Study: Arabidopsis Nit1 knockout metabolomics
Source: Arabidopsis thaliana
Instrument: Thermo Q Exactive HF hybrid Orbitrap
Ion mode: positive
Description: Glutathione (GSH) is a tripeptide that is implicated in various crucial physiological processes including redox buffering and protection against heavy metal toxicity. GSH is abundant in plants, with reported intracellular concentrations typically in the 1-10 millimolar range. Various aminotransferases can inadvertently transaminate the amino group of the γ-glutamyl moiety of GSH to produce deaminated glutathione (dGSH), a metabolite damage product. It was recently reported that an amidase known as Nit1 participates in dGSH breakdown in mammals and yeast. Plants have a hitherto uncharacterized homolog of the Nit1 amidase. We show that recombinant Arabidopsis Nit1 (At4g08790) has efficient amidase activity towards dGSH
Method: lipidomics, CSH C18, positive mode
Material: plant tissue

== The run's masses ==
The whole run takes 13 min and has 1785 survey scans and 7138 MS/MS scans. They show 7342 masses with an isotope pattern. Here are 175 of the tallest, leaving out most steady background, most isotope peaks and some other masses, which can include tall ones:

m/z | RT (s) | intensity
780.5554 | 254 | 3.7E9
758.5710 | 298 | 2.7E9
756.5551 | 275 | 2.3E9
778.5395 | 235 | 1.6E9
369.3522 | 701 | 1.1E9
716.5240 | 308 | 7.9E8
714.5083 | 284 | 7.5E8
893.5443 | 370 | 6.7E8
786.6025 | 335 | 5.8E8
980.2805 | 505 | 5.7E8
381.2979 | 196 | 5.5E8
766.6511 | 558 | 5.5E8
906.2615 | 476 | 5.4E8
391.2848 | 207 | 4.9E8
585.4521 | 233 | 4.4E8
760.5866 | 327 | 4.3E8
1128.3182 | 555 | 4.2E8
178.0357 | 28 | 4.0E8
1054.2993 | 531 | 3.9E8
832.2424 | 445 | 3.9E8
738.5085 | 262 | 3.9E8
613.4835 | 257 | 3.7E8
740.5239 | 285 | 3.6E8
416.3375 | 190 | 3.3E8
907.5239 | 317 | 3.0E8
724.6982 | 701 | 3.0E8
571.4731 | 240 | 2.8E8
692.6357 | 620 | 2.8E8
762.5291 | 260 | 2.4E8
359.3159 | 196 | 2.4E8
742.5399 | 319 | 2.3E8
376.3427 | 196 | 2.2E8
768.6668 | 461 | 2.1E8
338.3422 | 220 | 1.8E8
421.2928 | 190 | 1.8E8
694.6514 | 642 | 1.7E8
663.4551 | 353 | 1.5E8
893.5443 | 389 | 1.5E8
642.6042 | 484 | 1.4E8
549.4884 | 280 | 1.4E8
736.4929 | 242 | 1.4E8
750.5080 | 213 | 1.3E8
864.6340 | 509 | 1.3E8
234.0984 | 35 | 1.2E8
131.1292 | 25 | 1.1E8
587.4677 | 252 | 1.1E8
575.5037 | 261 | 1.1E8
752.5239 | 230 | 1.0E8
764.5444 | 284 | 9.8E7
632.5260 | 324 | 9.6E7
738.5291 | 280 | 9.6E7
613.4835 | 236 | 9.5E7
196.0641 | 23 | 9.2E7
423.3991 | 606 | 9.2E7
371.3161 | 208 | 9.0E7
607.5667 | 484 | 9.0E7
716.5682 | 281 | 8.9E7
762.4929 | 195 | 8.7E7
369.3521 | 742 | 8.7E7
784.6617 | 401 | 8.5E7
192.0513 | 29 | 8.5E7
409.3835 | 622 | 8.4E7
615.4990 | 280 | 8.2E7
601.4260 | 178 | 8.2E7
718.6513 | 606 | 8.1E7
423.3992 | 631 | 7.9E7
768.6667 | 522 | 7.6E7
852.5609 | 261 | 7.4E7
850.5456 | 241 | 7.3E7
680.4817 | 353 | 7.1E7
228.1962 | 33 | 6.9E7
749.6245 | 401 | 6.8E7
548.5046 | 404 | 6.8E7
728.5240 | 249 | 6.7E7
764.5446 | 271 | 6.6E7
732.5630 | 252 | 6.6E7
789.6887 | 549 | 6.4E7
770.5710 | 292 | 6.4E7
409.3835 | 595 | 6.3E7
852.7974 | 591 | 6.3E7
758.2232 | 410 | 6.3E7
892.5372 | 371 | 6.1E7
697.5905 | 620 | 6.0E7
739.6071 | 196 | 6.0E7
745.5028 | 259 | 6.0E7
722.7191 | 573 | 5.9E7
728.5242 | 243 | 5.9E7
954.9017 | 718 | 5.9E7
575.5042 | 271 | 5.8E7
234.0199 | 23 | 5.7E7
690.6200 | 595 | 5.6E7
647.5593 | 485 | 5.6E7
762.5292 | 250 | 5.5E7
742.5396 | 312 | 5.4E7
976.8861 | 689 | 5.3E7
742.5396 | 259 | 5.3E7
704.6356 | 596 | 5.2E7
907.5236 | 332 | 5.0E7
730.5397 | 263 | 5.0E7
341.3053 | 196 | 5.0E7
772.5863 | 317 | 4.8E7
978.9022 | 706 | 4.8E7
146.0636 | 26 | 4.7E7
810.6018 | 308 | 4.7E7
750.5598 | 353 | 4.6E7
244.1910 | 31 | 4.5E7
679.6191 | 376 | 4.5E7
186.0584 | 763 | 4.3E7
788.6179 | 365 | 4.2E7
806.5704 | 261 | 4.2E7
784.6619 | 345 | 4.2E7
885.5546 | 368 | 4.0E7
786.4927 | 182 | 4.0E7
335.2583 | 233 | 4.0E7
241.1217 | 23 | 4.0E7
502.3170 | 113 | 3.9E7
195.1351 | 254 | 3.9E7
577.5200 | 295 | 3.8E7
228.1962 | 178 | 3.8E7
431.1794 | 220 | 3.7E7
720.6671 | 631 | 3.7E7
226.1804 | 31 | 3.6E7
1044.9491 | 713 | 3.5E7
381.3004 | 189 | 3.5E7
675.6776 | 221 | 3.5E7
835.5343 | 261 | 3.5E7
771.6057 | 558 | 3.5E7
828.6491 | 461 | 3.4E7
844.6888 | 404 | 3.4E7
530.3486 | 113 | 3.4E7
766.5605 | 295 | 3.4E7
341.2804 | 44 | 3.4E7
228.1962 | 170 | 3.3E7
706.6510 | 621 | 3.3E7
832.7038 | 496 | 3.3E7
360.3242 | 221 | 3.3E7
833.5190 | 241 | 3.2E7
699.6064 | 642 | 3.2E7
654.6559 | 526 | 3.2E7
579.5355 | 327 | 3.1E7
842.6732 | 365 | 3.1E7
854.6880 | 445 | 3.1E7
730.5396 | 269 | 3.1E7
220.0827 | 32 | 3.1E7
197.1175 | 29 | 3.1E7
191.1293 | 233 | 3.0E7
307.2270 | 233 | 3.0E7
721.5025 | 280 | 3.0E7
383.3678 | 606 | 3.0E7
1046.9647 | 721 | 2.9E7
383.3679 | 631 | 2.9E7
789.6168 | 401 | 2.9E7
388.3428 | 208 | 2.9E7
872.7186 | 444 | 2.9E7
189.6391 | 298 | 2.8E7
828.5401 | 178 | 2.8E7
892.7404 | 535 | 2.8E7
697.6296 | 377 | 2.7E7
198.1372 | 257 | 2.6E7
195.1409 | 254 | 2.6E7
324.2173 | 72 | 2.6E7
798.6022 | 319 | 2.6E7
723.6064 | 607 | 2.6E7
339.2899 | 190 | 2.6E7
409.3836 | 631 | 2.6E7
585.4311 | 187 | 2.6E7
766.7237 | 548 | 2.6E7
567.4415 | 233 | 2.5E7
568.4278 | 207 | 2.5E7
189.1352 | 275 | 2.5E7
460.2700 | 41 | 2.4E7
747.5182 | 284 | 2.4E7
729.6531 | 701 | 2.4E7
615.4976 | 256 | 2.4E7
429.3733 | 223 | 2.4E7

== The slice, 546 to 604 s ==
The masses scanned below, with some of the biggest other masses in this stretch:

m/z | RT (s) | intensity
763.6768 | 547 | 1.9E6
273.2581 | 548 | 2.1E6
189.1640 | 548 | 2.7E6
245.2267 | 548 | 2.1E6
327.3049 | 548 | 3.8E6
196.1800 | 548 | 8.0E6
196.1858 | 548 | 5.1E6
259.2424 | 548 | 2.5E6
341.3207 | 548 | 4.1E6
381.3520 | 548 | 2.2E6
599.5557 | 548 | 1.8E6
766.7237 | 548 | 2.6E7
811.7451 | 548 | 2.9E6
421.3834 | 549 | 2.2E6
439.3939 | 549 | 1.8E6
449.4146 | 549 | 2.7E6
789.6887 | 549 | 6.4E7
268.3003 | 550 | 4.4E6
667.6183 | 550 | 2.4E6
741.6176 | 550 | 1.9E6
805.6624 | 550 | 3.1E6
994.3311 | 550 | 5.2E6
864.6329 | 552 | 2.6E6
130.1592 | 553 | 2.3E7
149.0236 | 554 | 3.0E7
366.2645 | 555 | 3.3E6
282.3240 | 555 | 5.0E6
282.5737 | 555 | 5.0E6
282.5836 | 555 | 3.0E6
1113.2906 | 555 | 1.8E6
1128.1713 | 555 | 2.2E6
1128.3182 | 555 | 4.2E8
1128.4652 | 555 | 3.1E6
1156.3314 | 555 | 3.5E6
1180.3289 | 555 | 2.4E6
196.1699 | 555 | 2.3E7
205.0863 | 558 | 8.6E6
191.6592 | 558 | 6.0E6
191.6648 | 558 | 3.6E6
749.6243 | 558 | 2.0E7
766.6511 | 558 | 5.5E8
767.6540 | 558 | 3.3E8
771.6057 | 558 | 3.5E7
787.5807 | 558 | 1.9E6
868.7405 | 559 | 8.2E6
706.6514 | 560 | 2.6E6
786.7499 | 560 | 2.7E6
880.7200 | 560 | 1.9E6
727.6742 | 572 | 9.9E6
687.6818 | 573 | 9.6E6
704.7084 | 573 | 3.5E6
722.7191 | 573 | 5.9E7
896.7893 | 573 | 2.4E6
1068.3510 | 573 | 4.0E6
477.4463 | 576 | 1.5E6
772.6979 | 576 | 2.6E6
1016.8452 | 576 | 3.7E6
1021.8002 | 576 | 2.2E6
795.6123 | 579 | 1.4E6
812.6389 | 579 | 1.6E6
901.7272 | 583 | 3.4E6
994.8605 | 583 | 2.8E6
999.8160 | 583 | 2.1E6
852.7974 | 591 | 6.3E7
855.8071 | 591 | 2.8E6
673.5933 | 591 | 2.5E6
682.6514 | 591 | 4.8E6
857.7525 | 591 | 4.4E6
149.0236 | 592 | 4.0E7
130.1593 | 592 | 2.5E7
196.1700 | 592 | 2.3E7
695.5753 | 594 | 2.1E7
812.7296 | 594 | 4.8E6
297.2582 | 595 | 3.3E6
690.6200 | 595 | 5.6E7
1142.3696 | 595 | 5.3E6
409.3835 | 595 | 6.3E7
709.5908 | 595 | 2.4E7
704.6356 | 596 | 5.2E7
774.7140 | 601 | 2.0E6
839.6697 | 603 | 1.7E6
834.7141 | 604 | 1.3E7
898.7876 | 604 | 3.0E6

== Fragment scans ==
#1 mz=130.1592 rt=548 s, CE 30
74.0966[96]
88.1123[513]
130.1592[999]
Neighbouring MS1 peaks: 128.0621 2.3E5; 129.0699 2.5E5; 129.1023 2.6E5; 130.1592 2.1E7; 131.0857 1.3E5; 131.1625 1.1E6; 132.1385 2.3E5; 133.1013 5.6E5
Ion formula C8H20N+; adduct and structure open. Estimated probability 1.00. Likely class: Organonitrogen compounds.
Peak formulas, by exact mass:
130.1592: C8H20N+ (precursor)
88.1123: C5H14N+ loss of C3H6
74.0966: C4H12N+ loss of C4H8

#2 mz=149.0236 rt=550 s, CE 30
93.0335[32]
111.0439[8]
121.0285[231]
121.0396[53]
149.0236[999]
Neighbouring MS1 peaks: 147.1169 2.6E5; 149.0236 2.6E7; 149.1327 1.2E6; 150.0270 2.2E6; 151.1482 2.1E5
Ion formula C8H5O3+; adduct and structure open. Estimated probability 1.00.
Peak formulas, by exact mass:
149.0236: C8H5O3+ (precursor)
121.0285: C7H5O2+ loss of CO
93.0335: C6H5O+ loss of C2O2

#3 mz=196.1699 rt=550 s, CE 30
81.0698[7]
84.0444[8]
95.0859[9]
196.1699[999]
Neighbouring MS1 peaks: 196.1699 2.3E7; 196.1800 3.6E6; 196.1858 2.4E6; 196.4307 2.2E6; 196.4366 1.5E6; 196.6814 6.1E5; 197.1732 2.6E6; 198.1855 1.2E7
Ion formula C12H22NO+; adduct and structure open. Estimated probability 1.00.
Peak formulas, by exact mass:
196.1699: C12H22NO+ (precursor)
95.0859: C7H11+
84.0444: C4H6NO+
81.0698: C6H9+

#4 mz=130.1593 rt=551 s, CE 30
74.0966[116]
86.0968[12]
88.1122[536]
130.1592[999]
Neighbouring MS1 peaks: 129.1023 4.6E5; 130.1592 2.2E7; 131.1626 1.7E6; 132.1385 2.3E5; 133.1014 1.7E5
Ion formula C8H20N+; adduct and structure open. Estimated probability 1.00. Likely class: Organonitrogen compounds.
Peak formulas, by exact mass:
130.1592: C8H20N+ (precursor)
88.1122: C5H14N+ loss of C3H6
74.0966: C4H12N+ loss of C4H8

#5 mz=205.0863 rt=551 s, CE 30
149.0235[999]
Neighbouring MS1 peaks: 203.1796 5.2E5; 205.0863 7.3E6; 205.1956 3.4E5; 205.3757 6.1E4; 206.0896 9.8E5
Ion formula C12H13O3+; adduct and structure open. Estimated probability 0.96.
Peak formulas, by exact mass:
149.0235: C8H5O3+ loss of C4H8

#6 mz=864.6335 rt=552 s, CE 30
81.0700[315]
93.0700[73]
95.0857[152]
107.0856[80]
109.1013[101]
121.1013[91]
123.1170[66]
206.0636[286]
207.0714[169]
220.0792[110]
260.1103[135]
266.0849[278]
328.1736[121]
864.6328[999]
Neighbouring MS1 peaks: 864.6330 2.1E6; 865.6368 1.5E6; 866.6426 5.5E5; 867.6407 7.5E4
Small ions: 123.1170 C9H15+, 109.1013 C8H13+, 107.0856 C8H11+, 95.0857 C7H11+, 93.0700 C7H9+, 81.0700 C6H9+.

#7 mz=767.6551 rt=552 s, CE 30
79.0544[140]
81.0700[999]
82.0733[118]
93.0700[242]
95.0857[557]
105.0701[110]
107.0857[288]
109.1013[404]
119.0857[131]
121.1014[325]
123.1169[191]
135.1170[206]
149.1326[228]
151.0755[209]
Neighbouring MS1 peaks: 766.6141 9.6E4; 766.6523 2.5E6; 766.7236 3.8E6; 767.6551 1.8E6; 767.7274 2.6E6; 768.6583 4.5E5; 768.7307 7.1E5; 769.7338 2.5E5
[M+NH4]+ of C53H80O2; best candidate, uncertain: Plastoquinone, CC(C)=CCCC(C)=CCCC(C)=CCCC(C)=CCCC(C)=CCCC(C)=CCCC(C)=CCCC(C)=CCCC(C)=CCC1=CC(=O)C(C)=C(C)C1=O. Estimated probability 0.61. Likely class: Prenol lipids. The selected precursor is its M+1 isotope peak. The spectrum may be mixed.

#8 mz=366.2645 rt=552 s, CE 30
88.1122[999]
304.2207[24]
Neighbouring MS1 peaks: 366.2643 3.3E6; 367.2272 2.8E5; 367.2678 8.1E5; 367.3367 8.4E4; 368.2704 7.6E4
Ion formula probably C21H36NO4+. Estimated probability 0.76.
Peak formulas, by exact mass:
88.1122: C5H14N+

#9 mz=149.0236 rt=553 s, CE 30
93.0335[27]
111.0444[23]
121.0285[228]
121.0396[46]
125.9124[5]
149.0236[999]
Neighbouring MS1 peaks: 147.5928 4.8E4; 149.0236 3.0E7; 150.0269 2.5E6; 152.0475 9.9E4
Ion formula C8H5O3+; adduct and structure open. Estimated probability 1.00.
Peak formulas, by exact mass:
149.0236: C8H5O3+ (precursor)
121.0285: C7H5O2+ loss of CO
93.0335: C6H5O+ loss of C2O2

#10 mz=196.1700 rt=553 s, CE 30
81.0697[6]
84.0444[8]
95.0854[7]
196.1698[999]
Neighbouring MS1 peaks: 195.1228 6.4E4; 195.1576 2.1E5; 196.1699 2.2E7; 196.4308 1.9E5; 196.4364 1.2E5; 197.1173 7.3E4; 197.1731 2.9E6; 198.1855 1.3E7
Ion formula C12H22NO+; adduct and structure open. Estimated probability 1.00.
Peak formulas, by exact mass:
196.1698: C12H22NO+ (precursor)
95.0854: C7H11+
84.0444: C4H6NO+
81.0697: C6H9+

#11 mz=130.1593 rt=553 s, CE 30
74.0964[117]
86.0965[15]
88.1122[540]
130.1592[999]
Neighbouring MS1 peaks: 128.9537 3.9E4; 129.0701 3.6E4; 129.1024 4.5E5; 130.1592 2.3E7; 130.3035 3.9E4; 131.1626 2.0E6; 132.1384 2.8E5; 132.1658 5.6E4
Ion formula C8H20N+; adduct and structure open. Estimated probability 1.00. Likely class: Organonitrogen compounds.
Peak formulas, by exact mass:
130.1592: C8H20N+ (precursor)
88.1122: C5H14N+ loss of C3H6
74.0964: C4H12N+ loss of C4H8

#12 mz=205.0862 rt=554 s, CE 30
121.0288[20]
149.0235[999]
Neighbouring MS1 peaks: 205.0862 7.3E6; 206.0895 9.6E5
Ion formula C12H13O3+; adduct and structure open. Estimated probability 1.00.
Possible structures for C12H14O4 [M+H-H2O]+ (probability):
Monobutyl phthalate, CCCCOC(=O)c1ccccc1C(=O)O: 10%
something else: 90%
Peak formulas, by exact mass:
149.0235: C8H5O3+ loss of C4H8

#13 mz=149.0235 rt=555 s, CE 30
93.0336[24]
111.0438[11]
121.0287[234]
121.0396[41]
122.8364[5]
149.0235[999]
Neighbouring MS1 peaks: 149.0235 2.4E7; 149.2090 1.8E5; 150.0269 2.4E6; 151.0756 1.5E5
Ion formula C8H5O3+; adduct and structure open. Estimated probability 1.00.
Peak formulas, by exact mass:
149.0235: C8H5O3+ (precursor)
121.0287: C7H5O2+ loss of CO
93.0336: C6H5O+ loss of C2O2

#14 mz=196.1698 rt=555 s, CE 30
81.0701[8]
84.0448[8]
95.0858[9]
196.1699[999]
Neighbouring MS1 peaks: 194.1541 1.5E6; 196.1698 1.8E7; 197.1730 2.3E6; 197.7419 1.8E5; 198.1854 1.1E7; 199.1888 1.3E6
Ion formula C12H22NO+; adduct and structure open. Estimated probability 1.00.
Peak formulas, by exact mass:
196.1699: C12H22NO+ (precursor)
95.0858: C7H11+
84.0448: C4H6NO+
81.0701: C6H9+

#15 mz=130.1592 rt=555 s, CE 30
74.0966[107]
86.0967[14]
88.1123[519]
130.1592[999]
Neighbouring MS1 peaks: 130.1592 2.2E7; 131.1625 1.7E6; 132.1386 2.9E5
Ion formula C8H20N+; adduct and structure open. Estimated probability 1.00. Likely class: Organonitrogen compounds.
Peak formulas, by exact mass:
130.1592: C8H20N+ (precursor)
88.1123: C5H14N+ loss of C3H6
74.0966: C4H12N+ loss of C4H8

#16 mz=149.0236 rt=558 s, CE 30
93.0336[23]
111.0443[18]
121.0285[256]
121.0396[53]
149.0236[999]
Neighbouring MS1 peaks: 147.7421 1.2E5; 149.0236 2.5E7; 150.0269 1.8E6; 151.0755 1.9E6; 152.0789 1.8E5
Ion formula C8H5O3+; adduct and structure open. Estimated probability 1.00.
Peak formulas, by exact mass:
149.0236: C8H5O3+ (precursor)
121.0285: C7H5O2+ loss of CO
93.0336: C6H5O+ loss of C2O2

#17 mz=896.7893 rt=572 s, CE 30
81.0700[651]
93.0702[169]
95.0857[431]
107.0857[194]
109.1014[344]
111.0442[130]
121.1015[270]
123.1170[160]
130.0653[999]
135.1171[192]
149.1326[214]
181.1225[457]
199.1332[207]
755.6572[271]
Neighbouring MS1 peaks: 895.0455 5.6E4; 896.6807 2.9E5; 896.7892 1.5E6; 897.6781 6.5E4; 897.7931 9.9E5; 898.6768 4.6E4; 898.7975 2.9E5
Small ions: 149.1326 C11H17+, 135.1171 C10H15+, 130.0653 C9H8N+, 123.1170 C9H15+, 111.0442 C6H7O2+, 109.1014 C8H13+, 107.0857 C8H11+, 95.0857 C7H11+, 93.0702 C7H9+, 81.0700 C6H9+. Often a marker: 130.0653 (indole methylene); isomers are possible.

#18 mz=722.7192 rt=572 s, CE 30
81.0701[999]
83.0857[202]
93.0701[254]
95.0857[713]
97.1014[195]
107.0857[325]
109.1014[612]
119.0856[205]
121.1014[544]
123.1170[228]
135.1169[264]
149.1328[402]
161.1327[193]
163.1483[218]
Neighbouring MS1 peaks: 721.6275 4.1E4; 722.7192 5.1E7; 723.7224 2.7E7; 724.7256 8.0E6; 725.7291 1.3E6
Ranked ion formulas (unconfirmed): C50H92NO+, score 0.88. If right, neutral C50H88O, [M+NH4]+. Assuming C50H92NO+: fragments: 163.1483 C12H19+, 161.1327 C12H17+, 149.1328 C11H17+, 135.1169 C10H15+, 123.1170 C9H15+, 119.0856 C9H11+, 109.1014 C8H13+, 107.0857 C8H11+, 97.1014 C7H13+, 95.0857 C7H11+, 93.0701 C7H9+, 83.0857 C6H11+, 81.0701 C6H9+.

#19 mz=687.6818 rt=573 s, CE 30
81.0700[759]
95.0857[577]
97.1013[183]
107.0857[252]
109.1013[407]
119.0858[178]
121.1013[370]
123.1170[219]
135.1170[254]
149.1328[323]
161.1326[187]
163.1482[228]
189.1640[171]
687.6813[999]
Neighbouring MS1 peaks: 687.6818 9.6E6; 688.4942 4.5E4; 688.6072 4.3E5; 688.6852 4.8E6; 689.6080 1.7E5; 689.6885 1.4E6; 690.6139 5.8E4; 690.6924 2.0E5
Ranked ion formulas (unconfirmed): C50H87+, score 0.88. If right, neutral C50H86, [M+H]+. Assuming C50H87+: assigned product ions: 189.1640 C14H21+, 163.1482 C12H19+, 161.1326 C12H17+, 149.1328 C11H17+, 135.1170 C10H15+, 123.1170 C9H15+, 119.0858 C9H11+, 109.1013 C8H13+, 107.0857 C8H11+, 97.1013 C7H13+, 95.0857 C7H11+, 81.0700 C6H9+.

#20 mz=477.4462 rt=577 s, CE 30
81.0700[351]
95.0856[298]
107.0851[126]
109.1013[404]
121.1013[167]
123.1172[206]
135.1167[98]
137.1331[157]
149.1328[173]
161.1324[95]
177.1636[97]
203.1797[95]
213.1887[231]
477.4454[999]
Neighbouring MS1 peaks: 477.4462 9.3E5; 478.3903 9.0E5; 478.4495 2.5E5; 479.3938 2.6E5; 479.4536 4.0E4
Ranked ion formulas (unconfirmed): C35H57+, score 0.80. Assuming C35H57+: peaks explained: 203.1797 C15H23+, 177.1636 C13H21+, 161.1324 C12H17+, 149.1328 C11H17+, 137.1331 C10H17+, 135.1167 C10H15+, 123.1172 C9H15+, 109.1013 C8H13+, 107.0851 C8H11+, 95.0856 C7H11+, 81.0700 C6H9+.

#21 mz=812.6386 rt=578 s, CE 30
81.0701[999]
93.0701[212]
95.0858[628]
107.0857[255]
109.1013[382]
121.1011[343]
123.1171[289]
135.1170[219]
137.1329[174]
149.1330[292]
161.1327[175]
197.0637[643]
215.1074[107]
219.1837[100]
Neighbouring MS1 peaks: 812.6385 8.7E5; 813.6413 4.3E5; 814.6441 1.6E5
Small ions: 161.1327 C12H17+, 149.1330 C11H17+, 137.1329 C10H17+, 135.1170 C10H15+, 123.1171 C9H15+, 109.1013 C8H13+, 107.0857 C8H11+, 95.0858 C7H11+, 93.0701 C7H9+, 81.0701 C6H9+.

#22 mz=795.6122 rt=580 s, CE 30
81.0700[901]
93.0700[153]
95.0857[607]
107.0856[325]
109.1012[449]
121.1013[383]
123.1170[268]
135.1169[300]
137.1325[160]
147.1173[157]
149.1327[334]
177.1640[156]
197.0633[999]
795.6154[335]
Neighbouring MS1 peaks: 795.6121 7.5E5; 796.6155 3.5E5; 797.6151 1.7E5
Small ions: 149.1327 C11H17+, 147.1173 C11H15+, 137.1325 C10H17+, 135.1169 C10H15+, 123.1170 C9H15+, 109.1012 C8H13+, 107.0856 C8H11+, 95.0857 C7H11+, 93.0700 C7H9+, 81.0700 C6H9+.

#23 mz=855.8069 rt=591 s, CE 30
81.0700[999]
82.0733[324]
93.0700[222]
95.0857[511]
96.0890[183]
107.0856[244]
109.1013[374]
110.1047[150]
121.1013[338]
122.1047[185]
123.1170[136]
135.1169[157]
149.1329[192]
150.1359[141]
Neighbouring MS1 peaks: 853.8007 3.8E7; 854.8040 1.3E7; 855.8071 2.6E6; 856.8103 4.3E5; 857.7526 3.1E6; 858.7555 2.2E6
Small ions: 149.1329 C11H17+, 135.1169 C10H15+, 123.1170 C9H15+, 109.1013 C8H13+, 107.0856 C8H11+, 95.0857 C7H11+, 93.0700 C7H9+, 81.0700 C6H9+.

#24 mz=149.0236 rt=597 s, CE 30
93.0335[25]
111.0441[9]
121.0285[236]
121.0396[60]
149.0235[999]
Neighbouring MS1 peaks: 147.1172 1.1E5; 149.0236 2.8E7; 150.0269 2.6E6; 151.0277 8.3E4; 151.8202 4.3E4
Ion formula C8H5O3+; adduct and structure open. Estimated probability 1.00.
Peak formulas, by exact mass:
149.0235: C8H5O3+ (precursor)
121.0285: C7H5O2+ loss of CO
93.0335: C6H5O+ loss of C2O2

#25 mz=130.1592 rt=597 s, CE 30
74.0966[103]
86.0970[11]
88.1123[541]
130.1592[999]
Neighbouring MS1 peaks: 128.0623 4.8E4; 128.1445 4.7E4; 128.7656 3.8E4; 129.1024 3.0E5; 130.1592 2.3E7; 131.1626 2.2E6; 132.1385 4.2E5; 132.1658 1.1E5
Ion formula C8H20N+; adduct and structure open. Estimated probability 1.00. Likely class: Organonitrogen compounds.
Peak formulas, by exact mass:
130.1592: C8H20N+ (precursor)
88.1123: C5H14N+ loss of C3H6
74.0966: C4H12N+ loss of C4H8

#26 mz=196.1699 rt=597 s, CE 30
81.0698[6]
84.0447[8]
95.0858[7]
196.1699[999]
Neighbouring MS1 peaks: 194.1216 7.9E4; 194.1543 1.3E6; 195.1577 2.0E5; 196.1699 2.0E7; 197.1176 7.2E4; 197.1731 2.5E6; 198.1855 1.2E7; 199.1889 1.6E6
Ion formula C12H22NO+; adduct and structure open. Estimated probability 1.00.
Peak formulas, by exact mass:
196.1699: C12H22NO+ (precursor)
95.0858: C7H11+
84.0447: C4H6NO+
81.0698: C6H9+

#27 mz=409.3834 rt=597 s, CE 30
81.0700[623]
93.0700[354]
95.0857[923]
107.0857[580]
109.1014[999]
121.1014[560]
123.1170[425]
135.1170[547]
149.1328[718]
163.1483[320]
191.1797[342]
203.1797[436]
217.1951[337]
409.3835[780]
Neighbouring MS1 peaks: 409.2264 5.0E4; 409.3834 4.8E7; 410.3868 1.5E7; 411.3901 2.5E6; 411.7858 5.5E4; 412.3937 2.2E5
Ion formula C30H49+; adduct and structure open. Estimated probability 1.00.
Peak formulas, by exact mass:
409.3835: C30H49+ (precursor)
217.1951: C16H25+
203.1797: C15H23+
191.1797: C14H23+
163.1483: C12H19+
149.1328: C11H17+
135.1170: C10H15+
123.1170: C9H15+
109.1014: C8H13+
107.0857: C8H11+
95.0857: C7H11+
93.0700: C7H9+
81.0700: C6H9+

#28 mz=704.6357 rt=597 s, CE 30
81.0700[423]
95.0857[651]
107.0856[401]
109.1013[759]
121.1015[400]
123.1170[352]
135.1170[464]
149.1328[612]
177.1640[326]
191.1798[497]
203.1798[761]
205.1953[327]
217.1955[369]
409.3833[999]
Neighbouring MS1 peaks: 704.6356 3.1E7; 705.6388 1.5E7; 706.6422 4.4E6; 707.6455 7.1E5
Likely formula C48H78O2 ([M+NH4]+, ion C48H82NO2+). Estimated probability 0.91.
Possible structures for C48H78O2 [M+NH4]+ (probability):
CCC=CCC=CCC=CCCCCCCCC(=O)OC1CCC23CC24CCC2(C)C(C(C)CCC=C(C)C)CCC2(C)C4CCC3C1(C)C: 11%
C=C(C)C1CCC2(C)CCC3(C)C(CCC4C5(C)CCC(OC(=O)CCCCCCCC=CCC=CCC=CCC)C(C)(C)C5CCC43C)C12: 11%
CCC=CCC=CCC=CCCCCCCCC(=O)OC1CCC2(C)C3=C(CCC2C1(C)C)C1(C)CCC(C(C)CCC=C(C)C)C1(C)CC3: 8%
something else: 70%
Peak formulas, by exact mass:
409.3833: C30H49+
217.1955: C16H25+
205.1953: C15H25+
203.1798: C15H23+
191.1798: C14H23+
177.1640: C13H21+
149.1328: C11H17+
135.1170: C10H15+
123.1170: C9H15+
109.1013: C8H13+
107.0856: C8H11+
95.0857: C7H11+
81.0700: C6H9+

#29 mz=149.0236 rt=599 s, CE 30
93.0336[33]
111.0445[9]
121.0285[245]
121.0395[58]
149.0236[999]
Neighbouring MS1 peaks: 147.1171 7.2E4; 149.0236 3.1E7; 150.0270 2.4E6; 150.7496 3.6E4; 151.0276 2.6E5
Ion formula C8H5O3+; adduct and structure open. Estimated probability 1.00.
Peak formulas, by exact mass:
149.0236: C8H5O3+ (precursor)
121.0285: C7H5O2+ loss of CO
93.0336: C6H5O+ loss of C2O2

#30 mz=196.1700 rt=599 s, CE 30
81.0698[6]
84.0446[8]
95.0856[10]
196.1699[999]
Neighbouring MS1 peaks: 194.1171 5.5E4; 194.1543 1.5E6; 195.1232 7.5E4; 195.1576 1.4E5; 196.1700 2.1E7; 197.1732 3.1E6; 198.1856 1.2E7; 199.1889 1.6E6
Ion formula C12H22NO+; adduct and structure open. Estimated probability 1.00.
Peak formulas, by exact mass:
196.1699: C12H22NO+ (precursor)
95.0856: C7H11+
84.0446: C4H6NO+
81.0698: C6H9+

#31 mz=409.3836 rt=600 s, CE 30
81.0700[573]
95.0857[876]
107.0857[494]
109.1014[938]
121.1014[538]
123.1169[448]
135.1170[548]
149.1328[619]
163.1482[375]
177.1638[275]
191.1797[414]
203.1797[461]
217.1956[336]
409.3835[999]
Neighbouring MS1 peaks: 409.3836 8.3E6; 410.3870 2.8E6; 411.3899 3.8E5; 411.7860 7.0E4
Elutes with scan 28, which has this ion among its fragments, so it may be a piece broken off in the ion source. Without that clue: Ion formula C30H49+; adduct and structure open. Estimated probability 1.00.
Peak formulas, by exact mass:
409.3835: C30H49+ (precursor)
217.1956: C16H25+
203.1797: C15H23+
191.1797: C14H23+
177.1638: C13H21+
163.1482: C12H19+
149.1328: C11H17+
135.1170: C10H15+
123.1169: C9H15+
109.1014: C8H13+
107.0857: C8H11+
95.0857: C7H11+
81.0700: C6H9+

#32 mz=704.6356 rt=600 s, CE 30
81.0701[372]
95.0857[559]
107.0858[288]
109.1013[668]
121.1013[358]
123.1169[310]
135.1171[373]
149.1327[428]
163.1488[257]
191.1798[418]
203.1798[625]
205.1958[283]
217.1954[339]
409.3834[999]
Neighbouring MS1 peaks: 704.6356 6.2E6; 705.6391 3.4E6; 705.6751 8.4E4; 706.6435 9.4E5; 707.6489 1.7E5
Likely formula C48H78O2 ([M+NH4]+, ion C48H82NO2+). Estimated probability 0.91.
Possible structures for C48H78O2 [M+NH4]+ (probability):
CCC=CCC=CCC=CCCCCCCCC(=O)OC1CCC23CC24CCC2(C)C(C(C)CCC=C(C)C)CCC2(C)C4CCC3C1(C)C: 11%
C=C(C)C1CCC2(C)CCC3(C)C(CCC4C5(C)CCC(OC(=O)CCCCCCCC=CCC=CCC=CCC)C(C)(C)C5CCC43C)C12: 11%
CCC=CCC=CCC=CCCCCCCCC(=O)OC1CCC2(C)C3=C(CCC2C1(C)C)C1(C)CCC(C(C)CCC=C(C)C)C1(C)CC3: 8%
something else: 70%
Peak formulas, by exact mass:
409.3834: C30H49+
217.1954: C16H25+
205.1958: C15H25+
203.1798: C15H23+
191.1798: C14H23+
163.1488: C12H19+
149.1327: C11H17+
135.1171: C10H15+
123.1169: C9H15+
109.1013: C8H13+
107.0858: C8H11+
95.0857: C7H11+
81.0701: C6H9+

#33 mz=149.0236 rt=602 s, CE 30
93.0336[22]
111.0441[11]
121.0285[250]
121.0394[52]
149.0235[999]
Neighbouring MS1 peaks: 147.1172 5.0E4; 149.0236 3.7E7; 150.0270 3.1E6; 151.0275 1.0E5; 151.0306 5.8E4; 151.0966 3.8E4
Ion formula C8H5O3+; adduct and structure open. Estimated probability 1.00.
Peak formulas, by exact mass:
149.0235: C8H5O3+ (precursor)
121.0285: C7H5O2+ loss of CO
93.0336: C6H5O+ loss of C2O2

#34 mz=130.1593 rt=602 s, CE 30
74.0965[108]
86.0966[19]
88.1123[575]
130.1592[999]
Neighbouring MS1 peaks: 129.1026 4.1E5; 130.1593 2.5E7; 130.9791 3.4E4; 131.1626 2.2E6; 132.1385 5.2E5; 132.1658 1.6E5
Ion formula C8H20N+; adduct and structure open. Estimated probability 1.00. Likely class: Organonitrogen compounds.
Peak formulas, by exact mass:
130.1592: C8H20N+ (precursor)
88.1123: C5H14N+ loss of C3H6
74.0965: C4H12N+ loss of C4H8

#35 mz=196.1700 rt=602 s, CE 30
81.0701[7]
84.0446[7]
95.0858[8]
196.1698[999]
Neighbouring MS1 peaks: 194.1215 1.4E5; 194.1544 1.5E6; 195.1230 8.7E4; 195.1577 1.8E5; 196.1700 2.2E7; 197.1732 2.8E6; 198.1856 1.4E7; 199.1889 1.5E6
Ion formula C12H22NO+; adduct and structure open. Estimated probability 1.00.
Peak formulas, by exact mass:
196.1698: C12H22NO+ (precursor)
95.0858: C7H11+
84.0446: C4H6NO+
81.0701: C6H9+

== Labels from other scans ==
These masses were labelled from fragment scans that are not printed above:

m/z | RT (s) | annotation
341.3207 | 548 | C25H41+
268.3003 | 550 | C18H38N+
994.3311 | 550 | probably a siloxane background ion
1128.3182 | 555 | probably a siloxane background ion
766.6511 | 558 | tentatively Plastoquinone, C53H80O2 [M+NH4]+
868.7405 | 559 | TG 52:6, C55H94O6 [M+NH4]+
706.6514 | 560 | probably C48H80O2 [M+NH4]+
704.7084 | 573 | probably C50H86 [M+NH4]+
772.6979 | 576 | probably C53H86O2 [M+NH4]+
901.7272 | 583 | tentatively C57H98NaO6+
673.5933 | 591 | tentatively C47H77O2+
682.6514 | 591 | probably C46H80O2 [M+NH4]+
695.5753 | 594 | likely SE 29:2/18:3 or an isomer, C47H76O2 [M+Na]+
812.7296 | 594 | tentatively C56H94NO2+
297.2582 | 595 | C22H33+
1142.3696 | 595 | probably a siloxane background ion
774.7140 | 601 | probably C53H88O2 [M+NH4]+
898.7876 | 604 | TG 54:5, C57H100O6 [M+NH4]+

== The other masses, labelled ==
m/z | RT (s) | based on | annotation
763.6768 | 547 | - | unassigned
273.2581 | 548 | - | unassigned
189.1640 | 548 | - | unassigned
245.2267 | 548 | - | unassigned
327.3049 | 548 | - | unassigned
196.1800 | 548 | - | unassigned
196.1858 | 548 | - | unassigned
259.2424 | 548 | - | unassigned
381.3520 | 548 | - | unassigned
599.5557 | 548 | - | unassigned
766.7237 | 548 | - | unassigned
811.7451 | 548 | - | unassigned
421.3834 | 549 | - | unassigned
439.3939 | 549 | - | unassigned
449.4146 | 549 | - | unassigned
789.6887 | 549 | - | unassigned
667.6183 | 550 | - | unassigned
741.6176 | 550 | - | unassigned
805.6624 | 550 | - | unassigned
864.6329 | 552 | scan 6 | unassigned
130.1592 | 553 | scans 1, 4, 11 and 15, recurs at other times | C8H20N+ (perhaps background, or a peak's tail)
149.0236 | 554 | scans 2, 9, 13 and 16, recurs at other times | C8H5O3+ (perhaps background, or a peak's tail)
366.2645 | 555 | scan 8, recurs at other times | tentatively C21H36NO4+ (perhaps background, or a peak's tail)
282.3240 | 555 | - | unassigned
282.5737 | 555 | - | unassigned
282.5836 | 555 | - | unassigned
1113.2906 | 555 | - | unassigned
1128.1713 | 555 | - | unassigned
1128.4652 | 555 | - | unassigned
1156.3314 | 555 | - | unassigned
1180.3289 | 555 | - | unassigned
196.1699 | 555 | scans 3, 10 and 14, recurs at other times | C12H22NO+ (perhaps background, or a peak's tail)
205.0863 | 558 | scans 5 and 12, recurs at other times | C12H13O3+ (perhaps background, or a peak's tail)
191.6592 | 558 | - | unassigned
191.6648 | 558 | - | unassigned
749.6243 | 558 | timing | probably [M+H]+ of the molecule that gives 766.6511 (tentatively Plastoquinone)
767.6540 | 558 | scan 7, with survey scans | probably an isotope peak of 766.6511
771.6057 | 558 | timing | probably [M+Na]+ of the molecule that gives 766.6511 (tentatively Plastoquinone)
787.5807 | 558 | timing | probably [M+K]+ of the molecule that gives 766.6511 (tentatively Plastoquinone)
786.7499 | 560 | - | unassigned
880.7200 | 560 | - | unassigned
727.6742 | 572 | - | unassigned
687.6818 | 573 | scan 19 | unassigned
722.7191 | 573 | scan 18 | unassigned
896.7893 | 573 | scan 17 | unassigned
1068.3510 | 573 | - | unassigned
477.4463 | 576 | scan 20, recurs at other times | unassigned (perhaps background, or a peak's tail)
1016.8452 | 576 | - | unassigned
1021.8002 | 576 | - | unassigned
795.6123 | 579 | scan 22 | unassigned
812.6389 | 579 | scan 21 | unassigned
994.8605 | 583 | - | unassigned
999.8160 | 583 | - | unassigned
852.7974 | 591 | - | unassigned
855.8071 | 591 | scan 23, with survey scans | probably an isotope peak of 852.7974
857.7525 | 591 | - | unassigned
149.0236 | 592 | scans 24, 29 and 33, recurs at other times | C8H5O3+ (perhaps background, or a peak's tail)
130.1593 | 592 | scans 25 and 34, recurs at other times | C8H20N+ (perhaps background, or a peak's tail)
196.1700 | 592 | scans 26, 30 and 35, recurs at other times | C12H22NO+ (perhaps background, or a peak's tail)
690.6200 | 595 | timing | probably [M+NH4]+ of the molecule that gives 695.5753 (likely SE 29:2/18:3 or an isomer)
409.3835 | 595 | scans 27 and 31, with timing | C30H49+, probably an in-source fragment of the molecule that gives 704.6356 (C48H78O2)
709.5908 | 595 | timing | probably [M+Na]+ of the molecule that gives 704.6356 (C48H78O2)
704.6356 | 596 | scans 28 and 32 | probably C48H78O2 [M+NH4]+
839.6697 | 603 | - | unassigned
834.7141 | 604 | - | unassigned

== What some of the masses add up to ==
- At 558 s, 4 masses probably come from one molecule, tentatively Plastoquinone (C53H80O2): 766.6511 [M+NH4]+, 749.6243 [M+H]+, 771.6057 [M+Na]+ and 787.5807 [M+K]+.
- At 594 s, 2 masses probably come from one molecule, likely SE 29:2/18:3 or an isomer (C47H76O2): 695.5753 [M+Na]+ and 690.6200 [M+NH4]+.
- At 596 s, 3 masses probably come from one molecule, C48H78O2: 704.6356 [M+NH4]+, 709.5908 [M+Na]+ and 409.3835 fragment.